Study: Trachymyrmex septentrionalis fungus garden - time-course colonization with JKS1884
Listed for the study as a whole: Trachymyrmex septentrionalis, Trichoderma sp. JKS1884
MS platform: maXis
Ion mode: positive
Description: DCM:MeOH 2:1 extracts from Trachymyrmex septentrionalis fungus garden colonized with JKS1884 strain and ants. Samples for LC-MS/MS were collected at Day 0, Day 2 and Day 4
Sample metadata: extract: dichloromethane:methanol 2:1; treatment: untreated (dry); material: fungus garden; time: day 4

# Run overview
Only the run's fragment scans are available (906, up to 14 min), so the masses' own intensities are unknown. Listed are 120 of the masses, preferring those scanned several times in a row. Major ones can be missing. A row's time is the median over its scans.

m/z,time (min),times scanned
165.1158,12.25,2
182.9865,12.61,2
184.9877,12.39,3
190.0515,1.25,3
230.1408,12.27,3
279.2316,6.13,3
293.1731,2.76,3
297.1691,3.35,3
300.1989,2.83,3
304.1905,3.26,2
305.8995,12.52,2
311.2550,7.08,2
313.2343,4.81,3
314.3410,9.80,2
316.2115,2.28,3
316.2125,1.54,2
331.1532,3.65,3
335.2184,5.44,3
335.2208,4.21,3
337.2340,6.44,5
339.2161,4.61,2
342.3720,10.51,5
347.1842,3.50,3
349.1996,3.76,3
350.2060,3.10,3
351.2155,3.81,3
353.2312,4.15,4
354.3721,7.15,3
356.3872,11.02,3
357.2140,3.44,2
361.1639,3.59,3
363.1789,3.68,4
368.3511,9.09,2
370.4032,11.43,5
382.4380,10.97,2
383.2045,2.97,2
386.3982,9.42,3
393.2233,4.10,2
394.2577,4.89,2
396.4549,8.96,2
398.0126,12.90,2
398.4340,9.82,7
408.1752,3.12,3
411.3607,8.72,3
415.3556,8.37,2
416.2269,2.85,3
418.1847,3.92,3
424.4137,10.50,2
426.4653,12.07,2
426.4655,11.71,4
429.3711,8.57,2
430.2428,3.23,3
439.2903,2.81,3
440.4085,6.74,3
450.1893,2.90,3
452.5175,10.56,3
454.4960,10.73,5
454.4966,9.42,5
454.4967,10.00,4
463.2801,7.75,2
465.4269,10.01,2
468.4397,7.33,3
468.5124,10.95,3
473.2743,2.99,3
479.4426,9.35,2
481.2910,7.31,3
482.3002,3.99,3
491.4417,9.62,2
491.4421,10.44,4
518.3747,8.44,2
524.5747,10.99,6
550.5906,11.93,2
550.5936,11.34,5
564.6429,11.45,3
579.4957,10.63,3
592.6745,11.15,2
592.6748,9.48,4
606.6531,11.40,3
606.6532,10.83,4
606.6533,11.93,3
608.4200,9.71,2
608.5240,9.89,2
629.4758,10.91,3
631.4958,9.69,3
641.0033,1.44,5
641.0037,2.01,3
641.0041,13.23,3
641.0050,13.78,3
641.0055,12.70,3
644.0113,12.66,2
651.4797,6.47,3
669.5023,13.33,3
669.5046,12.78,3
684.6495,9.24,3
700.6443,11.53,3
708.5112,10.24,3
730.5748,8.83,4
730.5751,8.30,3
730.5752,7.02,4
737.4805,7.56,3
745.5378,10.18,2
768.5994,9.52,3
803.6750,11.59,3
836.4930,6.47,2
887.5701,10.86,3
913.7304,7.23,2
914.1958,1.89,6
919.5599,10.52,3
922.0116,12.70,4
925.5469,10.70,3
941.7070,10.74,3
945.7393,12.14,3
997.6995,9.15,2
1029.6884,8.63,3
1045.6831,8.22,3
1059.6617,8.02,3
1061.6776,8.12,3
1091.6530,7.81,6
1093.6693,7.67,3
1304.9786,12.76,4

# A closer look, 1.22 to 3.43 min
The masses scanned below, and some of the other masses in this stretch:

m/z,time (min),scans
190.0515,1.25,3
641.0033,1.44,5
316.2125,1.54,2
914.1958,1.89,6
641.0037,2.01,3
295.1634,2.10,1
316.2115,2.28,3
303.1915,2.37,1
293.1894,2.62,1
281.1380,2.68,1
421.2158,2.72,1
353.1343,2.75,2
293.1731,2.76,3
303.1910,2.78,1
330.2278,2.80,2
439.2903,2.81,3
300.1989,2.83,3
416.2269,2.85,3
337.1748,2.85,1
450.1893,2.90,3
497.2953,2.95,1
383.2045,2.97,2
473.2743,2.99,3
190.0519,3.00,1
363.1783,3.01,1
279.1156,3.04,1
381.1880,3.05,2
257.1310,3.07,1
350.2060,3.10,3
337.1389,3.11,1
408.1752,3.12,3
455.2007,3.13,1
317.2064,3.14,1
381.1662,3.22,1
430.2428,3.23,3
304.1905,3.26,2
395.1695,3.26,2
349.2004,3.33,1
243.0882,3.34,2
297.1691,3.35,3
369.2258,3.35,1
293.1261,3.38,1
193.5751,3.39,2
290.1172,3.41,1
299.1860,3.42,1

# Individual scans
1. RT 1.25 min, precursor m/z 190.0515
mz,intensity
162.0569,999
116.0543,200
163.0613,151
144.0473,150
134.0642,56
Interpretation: The ion is C7H12NO3S+. A better scan would help confirm this.

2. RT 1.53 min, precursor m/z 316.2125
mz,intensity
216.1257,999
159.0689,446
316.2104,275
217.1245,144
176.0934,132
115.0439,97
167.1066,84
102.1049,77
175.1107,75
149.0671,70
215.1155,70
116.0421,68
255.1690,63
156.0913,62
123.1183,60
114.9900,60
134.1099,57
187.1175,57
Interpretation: The ion is C16H30NO5+. A better scan would help confirm this. Much of the strong signal is not assigned to this ion.

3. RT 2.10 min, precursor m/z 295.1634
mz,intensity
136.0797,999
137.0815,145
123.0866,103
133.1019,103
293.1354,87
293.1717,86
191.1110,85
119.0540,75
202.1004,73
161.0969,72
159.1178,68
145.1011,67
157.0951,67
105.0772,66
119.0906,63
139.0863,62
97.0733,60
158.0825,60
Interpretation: Ion C15H23N2O4+, likely [M+H]+ of C15H22N2O4; structure open. Much of the strong signal is not assigned to this ion.

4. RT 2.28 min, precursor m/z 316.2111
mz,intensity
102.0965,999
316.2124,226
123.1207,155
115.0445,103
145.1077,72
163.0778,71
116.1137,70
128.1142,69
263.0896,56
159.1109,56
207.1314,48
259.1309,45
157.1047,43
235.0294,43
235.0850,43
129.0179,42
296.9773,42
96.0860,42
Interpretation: Ion formula probably C16H30NO5+. A better scan would help confirm this. Much of the strong signal is not assigned to this ion.

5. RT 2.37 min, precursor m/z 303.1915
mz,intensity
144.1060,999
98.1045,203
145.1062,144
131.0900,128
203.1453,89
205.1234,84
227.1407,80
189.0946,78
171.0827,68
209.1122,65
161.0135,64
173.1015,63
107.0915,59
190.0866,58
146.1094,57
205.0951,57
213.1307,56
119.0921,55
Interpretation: Ion formula probably C14H27N2O5+. Much of the strong signal is not assigned to this ion.

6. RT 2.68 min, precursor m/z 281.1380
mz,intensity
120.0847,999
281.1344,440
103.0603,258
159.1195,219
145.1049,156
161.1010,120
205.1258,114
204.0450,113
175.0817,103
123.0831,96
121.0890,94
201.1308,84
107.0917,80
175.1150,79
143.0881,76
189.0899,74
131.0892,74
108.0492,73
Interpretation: Ion formula probably C15H21O5+. A better scan would help confirm this. Much of the strong signal is not assigned to this ion.

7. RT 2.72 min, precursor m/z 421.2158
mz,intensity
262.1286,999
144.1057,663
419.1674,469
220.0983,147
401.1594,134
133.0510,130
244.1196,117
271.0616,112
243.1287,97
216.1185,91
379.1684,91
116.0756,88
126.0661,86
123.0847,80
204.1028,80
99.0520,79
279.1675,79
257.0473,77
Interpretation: Low-mass fragments fit 126.0661 C5H8N3O+.

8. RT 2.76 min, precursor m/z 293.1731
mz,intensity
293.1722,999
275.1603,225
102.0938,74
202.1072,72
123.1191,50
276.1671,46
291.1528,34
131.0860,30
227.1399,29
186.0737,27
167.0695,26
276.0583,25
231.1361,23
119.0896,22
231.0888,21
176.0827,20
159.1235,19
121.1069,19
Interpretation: Ion formula probably C15H26NaO4+. A better scan would help confirm this.

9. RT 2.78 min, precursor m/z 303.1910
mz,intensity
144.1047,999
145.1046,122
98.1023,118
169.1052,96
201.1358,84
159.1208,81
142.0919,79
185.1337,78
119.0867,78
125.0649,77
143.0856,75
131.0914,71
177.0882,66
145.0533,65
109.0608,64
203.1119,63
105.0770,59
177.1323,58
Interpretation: Ion formula probably C14H27N2O5+. A better scan would help confirm this. Much of the strong signal is not assigned to this ion.

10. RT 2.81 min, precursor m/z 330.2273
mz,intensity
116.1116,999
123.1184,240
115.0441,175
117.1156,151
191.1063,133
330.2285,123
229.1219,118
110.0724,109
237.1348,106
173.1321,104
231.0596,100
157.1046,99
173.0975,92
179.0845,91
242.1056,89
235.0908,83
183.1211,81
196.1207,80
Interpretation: The ion is C17H32NO5+. A better scan would help confirm this. Much of the strong signal is not assigned to this ion.

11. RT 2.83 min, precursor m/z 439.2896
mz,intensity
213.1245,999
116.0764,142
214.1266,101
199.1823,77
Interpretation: Tentatively CCC(C)C(N)C(=O)NC(CC(C)C)C(=O)N1CCCC1C(=O)N1CCCC1C(=O)O or a related isomer (C22H38N4O5, [M+H]+).
Annotated peaks: 213.1245: C10H17N2O3+; 199.1823: C11H23N2O+
Structure candidates for C22H38N4O5 [M+H]+, most likely first: CCC(C)C(N)C(=O)NC(CC(C)C)C(=O)N1CCCC1C(=O)N1CCCC1C(=O)O: 6%; CCC(C)C(NC(=O)C(N)CC(C)C)C(=O)N1CCCC1C(=O)N1CCCC1C(=O)O (in silico): 3%; CC(C)CC(N)C(=O)NC(CC(C)C)C(=O)N1CCCC1C(=O)N1CCCC1C(=O)O (in silico): 3%; none of these: 88%

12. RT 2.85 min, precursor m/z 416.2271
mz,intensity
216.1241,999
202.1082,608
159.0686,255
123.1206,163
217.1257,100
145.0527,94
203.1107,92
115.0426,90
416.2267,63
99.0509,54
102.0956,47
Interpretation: Ion C20H34NO8+, likely [M+H]+ of C20H33NO8; structure open.
Annotated peaks: 416.2267: C20H34NO8+ precursor; 216.1241: C10H18NO4+; 202.1082: C9H16NO4+; 159.0686: C10H9NO+•
Structure candidates for C20H33NO8 [M+H]+, most likely first: COC(=O)CCC(=O)OCCN1C(C)(C)CC(OC(=O)CCC(=O)O)CC1(C)C (in silico): 17%; none of these: 83%

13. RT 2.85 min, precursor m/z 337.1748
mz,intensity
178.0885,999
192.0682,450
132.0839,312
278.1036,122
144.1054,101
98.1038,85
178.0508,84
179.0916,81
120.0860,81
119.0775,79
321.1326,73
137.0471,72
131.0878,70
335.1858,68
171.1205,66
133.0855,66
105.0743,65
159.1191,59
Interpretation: The ion is C17H25N2O5+. A better scan would help confirm this. Much of the strong signal is not assigned to this ion.

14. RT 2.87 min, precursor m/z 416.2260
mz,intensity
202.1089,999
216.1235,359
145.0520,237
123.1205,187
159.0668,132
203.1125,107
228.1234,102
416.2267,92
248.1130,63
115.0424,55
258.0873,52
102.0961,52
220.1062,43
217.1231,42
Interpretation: Ion C20H34NO8+, likely [M+H]+ of C20H33NO8; structure open. A better scan would help confirm this.
Annotated peaks: 416.2267: C20H34NO8+ precursor; 248.1130: C10H18NO6+; 228.1234: C11H18NO4+; 217.1231: C14H17O2+; 216.1235: C10H18NO4+; 202.1089: C9H16NO4+; 159.0668: C7H11O4+; 145.0520: C9H7NO+•

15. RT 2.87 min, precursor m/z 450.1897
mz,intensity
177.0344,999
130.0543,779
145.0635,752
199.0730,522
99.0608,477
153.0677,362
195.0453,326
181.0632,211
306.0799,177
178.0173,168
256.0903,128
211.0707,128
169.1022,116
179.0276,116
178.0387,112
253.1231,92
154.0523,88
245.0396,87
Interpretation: Ion C18H32N3O8S+, likely [M+H]+ of C18H31N3O8S; structure open. Likely class: Carboxylic acids and derivatives.
Annotated peaks: 306.0799: C15H16NO4S+; 245.0396: C12H9N2O2S+; 199.0730: C8H11N2O4+; 181.0632: C11H7N3+•; 179.0276: C8H7N2OS+; 178.0173: C5H8NO4S+; 169.1022: C13H13+; 153.0677: C7H9N2O2+; 145.0635: C8H7N3+•; 130.0543: C8H6N2+•

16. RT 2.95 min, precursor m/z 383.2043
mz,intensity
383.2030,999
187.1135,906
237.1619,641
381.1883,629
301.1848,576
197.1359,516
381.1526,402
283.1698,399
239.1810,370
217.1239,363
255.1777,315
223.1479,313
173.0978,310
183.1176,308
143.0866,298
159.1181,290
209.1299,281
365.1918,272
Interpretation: Low-mass fragments fit 159.1181 C12H15+, 143.0866 C11H11+.

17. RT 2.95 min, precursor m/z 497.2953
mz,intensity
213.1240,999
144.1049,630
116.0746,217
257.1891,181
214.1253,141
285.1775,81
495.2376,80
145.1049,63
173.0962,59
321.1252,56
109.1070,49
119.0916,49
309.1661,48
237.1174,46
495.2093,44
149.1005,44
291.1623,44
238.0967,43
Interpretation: Ion C24H41N4O7+, likely [M+H]+ of C24H40N4O7; structure open.
Annotated peaks: 309.1661: C12H25N2O7+; 291.1623: C17H23O4+; 285.1775: C9H25N4O6+; 257.1891: C13H25N2O3+; 213.1240: C10H17N2O3+; 173.0962: C12H13O+

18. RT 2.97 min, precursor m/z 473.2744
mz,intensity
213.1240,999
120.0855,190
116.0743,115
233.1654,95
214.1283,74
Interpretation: The ion is C25H37N4O5+. Likely class: Polypeptides.
Annotated peaks: 233.1654: C14H21N2O+; 213.1240: C10H17N2O3+

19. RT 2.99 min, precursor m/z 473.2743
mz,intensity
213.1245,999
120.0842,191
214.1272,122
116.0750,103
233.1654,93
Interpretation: The ion is C25H37N4O5+. Likely class: Polypeptides.
Annotated peaks: 233.1654: C14H21N2O+; 213.1245: C10H17N2O3+

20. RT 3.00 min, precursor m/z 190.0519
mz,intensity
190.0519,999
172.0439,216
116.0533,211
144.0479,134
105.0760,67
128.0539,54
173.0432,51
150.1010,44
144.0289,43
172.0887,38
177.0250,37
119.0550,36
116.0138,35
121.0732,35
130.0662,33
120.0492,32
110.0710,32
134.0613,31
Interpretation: Mass differences fit H2O to 172.0439, CH2O2 to 144.0479, C2H2O3 to 116.0533. Tentative formulas, best first: C7H12NO3S+, score 0.65. If right, neutral C7H11NO3S, [M+H]+. If C7H12NO3S+: assigned product ions: 172.0439 C7H10NO2S+, 144.0479 C6H10NOS+, 128.0539 C6H10NS+, 120.0492 C4H10NOS+, 116.0533 C5H10NS+.

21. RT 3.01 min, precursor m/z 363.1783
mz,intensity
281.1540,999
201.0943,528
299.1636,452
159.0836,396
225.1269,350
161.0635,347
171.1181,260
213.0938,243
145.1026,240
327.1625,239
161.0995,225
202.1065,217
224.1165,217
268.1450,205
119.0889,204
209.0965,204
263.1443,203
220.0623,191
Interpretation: Ion C20H27O6+, likely [M+H]+ of C20H26O6; structure open.

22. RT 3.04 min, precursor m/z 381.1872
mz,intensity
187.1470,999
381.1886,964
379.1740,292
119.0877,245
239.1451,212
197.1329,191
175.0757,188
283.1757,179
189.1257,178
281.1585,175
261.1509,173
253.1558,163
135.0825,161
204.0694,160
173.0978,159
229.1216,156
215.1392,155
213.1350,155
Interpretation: Not annotated.

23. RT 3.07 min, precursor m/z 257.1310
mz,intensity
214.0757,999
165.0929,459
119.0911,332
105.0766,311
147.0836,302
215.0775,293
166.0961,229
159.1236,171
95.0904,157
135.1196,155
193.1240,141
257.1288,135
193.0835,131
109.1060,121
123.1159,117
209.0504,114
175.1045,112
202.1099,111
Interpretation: Low-mass fragments fit 165.0929 C10H13O2+.

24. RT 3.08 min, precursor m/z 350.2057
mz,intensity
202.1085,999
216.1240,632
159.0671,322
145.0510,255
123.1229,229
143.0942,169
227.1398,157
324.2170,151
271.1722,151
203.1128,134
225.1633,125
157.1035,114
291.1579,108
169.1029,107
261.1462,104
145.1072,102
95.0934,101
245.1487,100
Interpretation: Ion formula probably C18H28N3O4+. A better scan would help confirm this.
Annotated peaks: 291.1579: C15H21N3O3+•; 227.1398: C11H19N2O3+; 216.1240: C10H18NO4+; 202.1085: C9H16NO4+; 169.1029: C13H13+; 159.0671: C7H11O4+; 145.0510: C6H9O4+

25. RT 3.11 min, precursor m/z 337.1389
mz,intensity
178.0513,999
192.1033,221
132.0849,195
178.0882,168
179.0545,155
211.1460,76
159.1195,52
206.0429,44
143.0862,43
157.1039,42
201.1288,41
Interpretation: Ion formula probably C16H21N2O6+.
Annotated peaks: 201.1288: C14H17O+; 192.1033: C11H14NO2+; 178.0882: C10H12NO2+; 178.0513: C9H8NO3+; 143.0862: C11H11+

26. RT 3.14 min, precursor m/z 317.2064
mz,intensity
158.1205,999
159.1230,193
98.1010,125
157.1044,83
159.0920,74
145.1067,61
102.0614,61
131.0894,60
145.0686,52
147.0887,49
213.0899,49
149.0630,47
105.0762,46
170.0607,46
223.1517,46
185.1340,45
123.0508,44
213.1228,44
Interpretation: The ion is C15H29N2O5+. A better scan would help confirm this. Much of the strong signal is not assigned to this ion.

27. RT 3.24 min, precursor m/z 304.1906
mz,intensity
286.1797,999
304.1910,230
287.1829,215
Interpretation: The ion is C18H26NO3+.
Annotated peaks: 304.1910: C18H26NO3+ precursor; 286.1797: C18H24NO2+

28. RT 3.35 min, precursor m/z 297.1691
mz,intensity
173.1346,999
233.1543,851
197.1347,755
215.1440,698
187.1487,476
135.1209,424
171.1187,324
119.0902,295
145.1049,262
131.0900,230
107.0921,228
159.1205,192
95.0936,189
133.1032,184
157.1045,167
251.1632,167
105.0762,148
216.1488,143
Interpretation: Ion C16H25O5+, likely [M+H]+ of C16H24O5; structure open.
Annotated peaks: 233.1543: C15H21O2+; 215.1440: C15H19O+; 197.1347: C15H17+; 187.1487: C14H19+; 173.1346: C13H17+; 171.1187: C13H15+

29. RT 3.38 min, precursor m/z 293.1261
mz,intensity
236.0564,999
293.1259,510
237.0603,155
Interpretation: Likely Quinolactacin A, CCC(C)C1N=C(O)c2c1n(C)c1ccccc1c2=O (C16H18N2O2, [M+Na]+).
Annotated peaks: 293.1259: C16H18N2NaO2+ precursor; 236.0564: C12H9N2NaO2+•
Structure candidates for C16H18N2O2 [M+Na]+, most likely first: Quinolactacin A, CCC(C)C1N=C(O)c2c1n(C)c1ccccc1c2=O: 74%; Quinolactacin E, CC(C)CC1NC(=O)c2c1n(C)c1ccccc1c2=O: 4%; none of these: 22%

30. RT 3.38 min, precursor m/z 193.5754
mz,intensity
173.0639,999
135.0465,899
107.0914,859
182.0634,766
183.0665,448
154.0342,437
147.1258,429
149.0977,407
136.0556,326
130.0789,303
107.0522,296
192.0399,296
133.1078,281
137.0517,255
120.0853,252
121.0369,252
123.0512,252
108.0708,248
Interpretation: Not annotated.

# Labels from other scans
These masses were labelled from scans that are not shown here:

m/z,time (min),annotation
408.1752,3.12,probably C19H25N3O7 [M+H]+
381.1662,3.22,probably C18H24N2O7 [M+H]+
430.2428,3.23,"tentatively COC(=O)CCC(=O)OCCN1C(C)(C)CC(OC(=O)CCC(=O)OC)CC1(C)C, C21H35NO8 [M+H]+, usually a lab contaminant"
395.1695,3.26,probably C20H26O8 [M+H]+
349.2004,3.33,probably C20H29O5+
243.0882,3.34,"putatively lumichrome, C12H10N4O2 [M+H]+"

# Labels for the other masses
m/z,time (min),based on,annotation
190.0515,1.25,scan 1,probably C7H12NO3S+
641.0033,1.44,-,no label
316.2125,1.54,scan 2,probably C16H30NO5+ (the spectrum may be mixed)
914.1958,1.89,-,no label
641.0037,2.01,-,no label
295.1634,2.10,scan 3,probably C15H22N2O4 [M+H]+ (the spectrum may be mixed)
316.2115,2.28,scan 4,tentatively C16H30NO5+ (the spectrum may be mixed)
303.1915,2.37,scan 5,tentatively C14H27N2O5+ (the spectrum may be mixed)
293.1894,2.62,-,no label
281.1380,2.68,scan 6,tentatively C15H21O5+ (the spectrum may be mixed)
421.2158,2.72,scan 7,no label
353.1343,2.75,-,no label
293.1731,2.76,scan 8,tentatively C15H26NaO4+
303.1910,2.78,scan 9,tentatively C14H27N2O5+ (the spectrum may be mixed)
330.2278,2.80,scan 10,probably C17H32NO5+ (the spectrum may be mixed)
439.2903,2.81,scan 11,"tentatively CCC(C)C(N)C(=O)NC(CC(C)C)C(=O)N1CCCC1C(=O)N1CCCC1C(=O)O or an isomer, C22H38N4O5 [M+H]+"
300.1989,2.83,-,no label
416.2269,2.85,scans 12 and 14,probably C20H33NO8 [M+H]+
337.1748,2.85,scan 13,probably C17H25N2O5+ (the spectrum may be mixed)
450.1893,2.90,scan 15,probably C18H31N3O8S [M+H]+
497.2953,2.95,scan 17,probably C24H40N4O7 [M+H]+
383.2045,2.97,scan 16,no label
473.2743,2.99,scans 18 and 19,C25H37N4O5+
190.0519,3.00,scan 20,no label
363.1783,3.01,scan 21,probably C20H26O6 [M+H]+
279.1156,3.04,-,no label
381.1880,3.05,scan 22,no label
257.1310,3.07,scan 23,no label
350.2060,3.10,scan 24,tentatively C18H28N3O4+
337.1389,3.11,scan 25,tentatively C16H21N2O6+
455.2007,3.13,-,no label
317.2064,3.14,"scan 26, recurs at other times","probably C15H29N2O5+ (the spectrum may be mixed) (perhaps background, or a peak's tail)"
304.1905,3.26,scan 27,C18H26NO3+
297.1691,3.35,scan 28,probably C16H24O5 [M+H]+
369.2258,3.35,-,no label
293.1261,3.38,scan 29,"likely Quinolactacin A, C16H18N2O2 [M+Na]+"
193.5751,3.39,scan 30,no label
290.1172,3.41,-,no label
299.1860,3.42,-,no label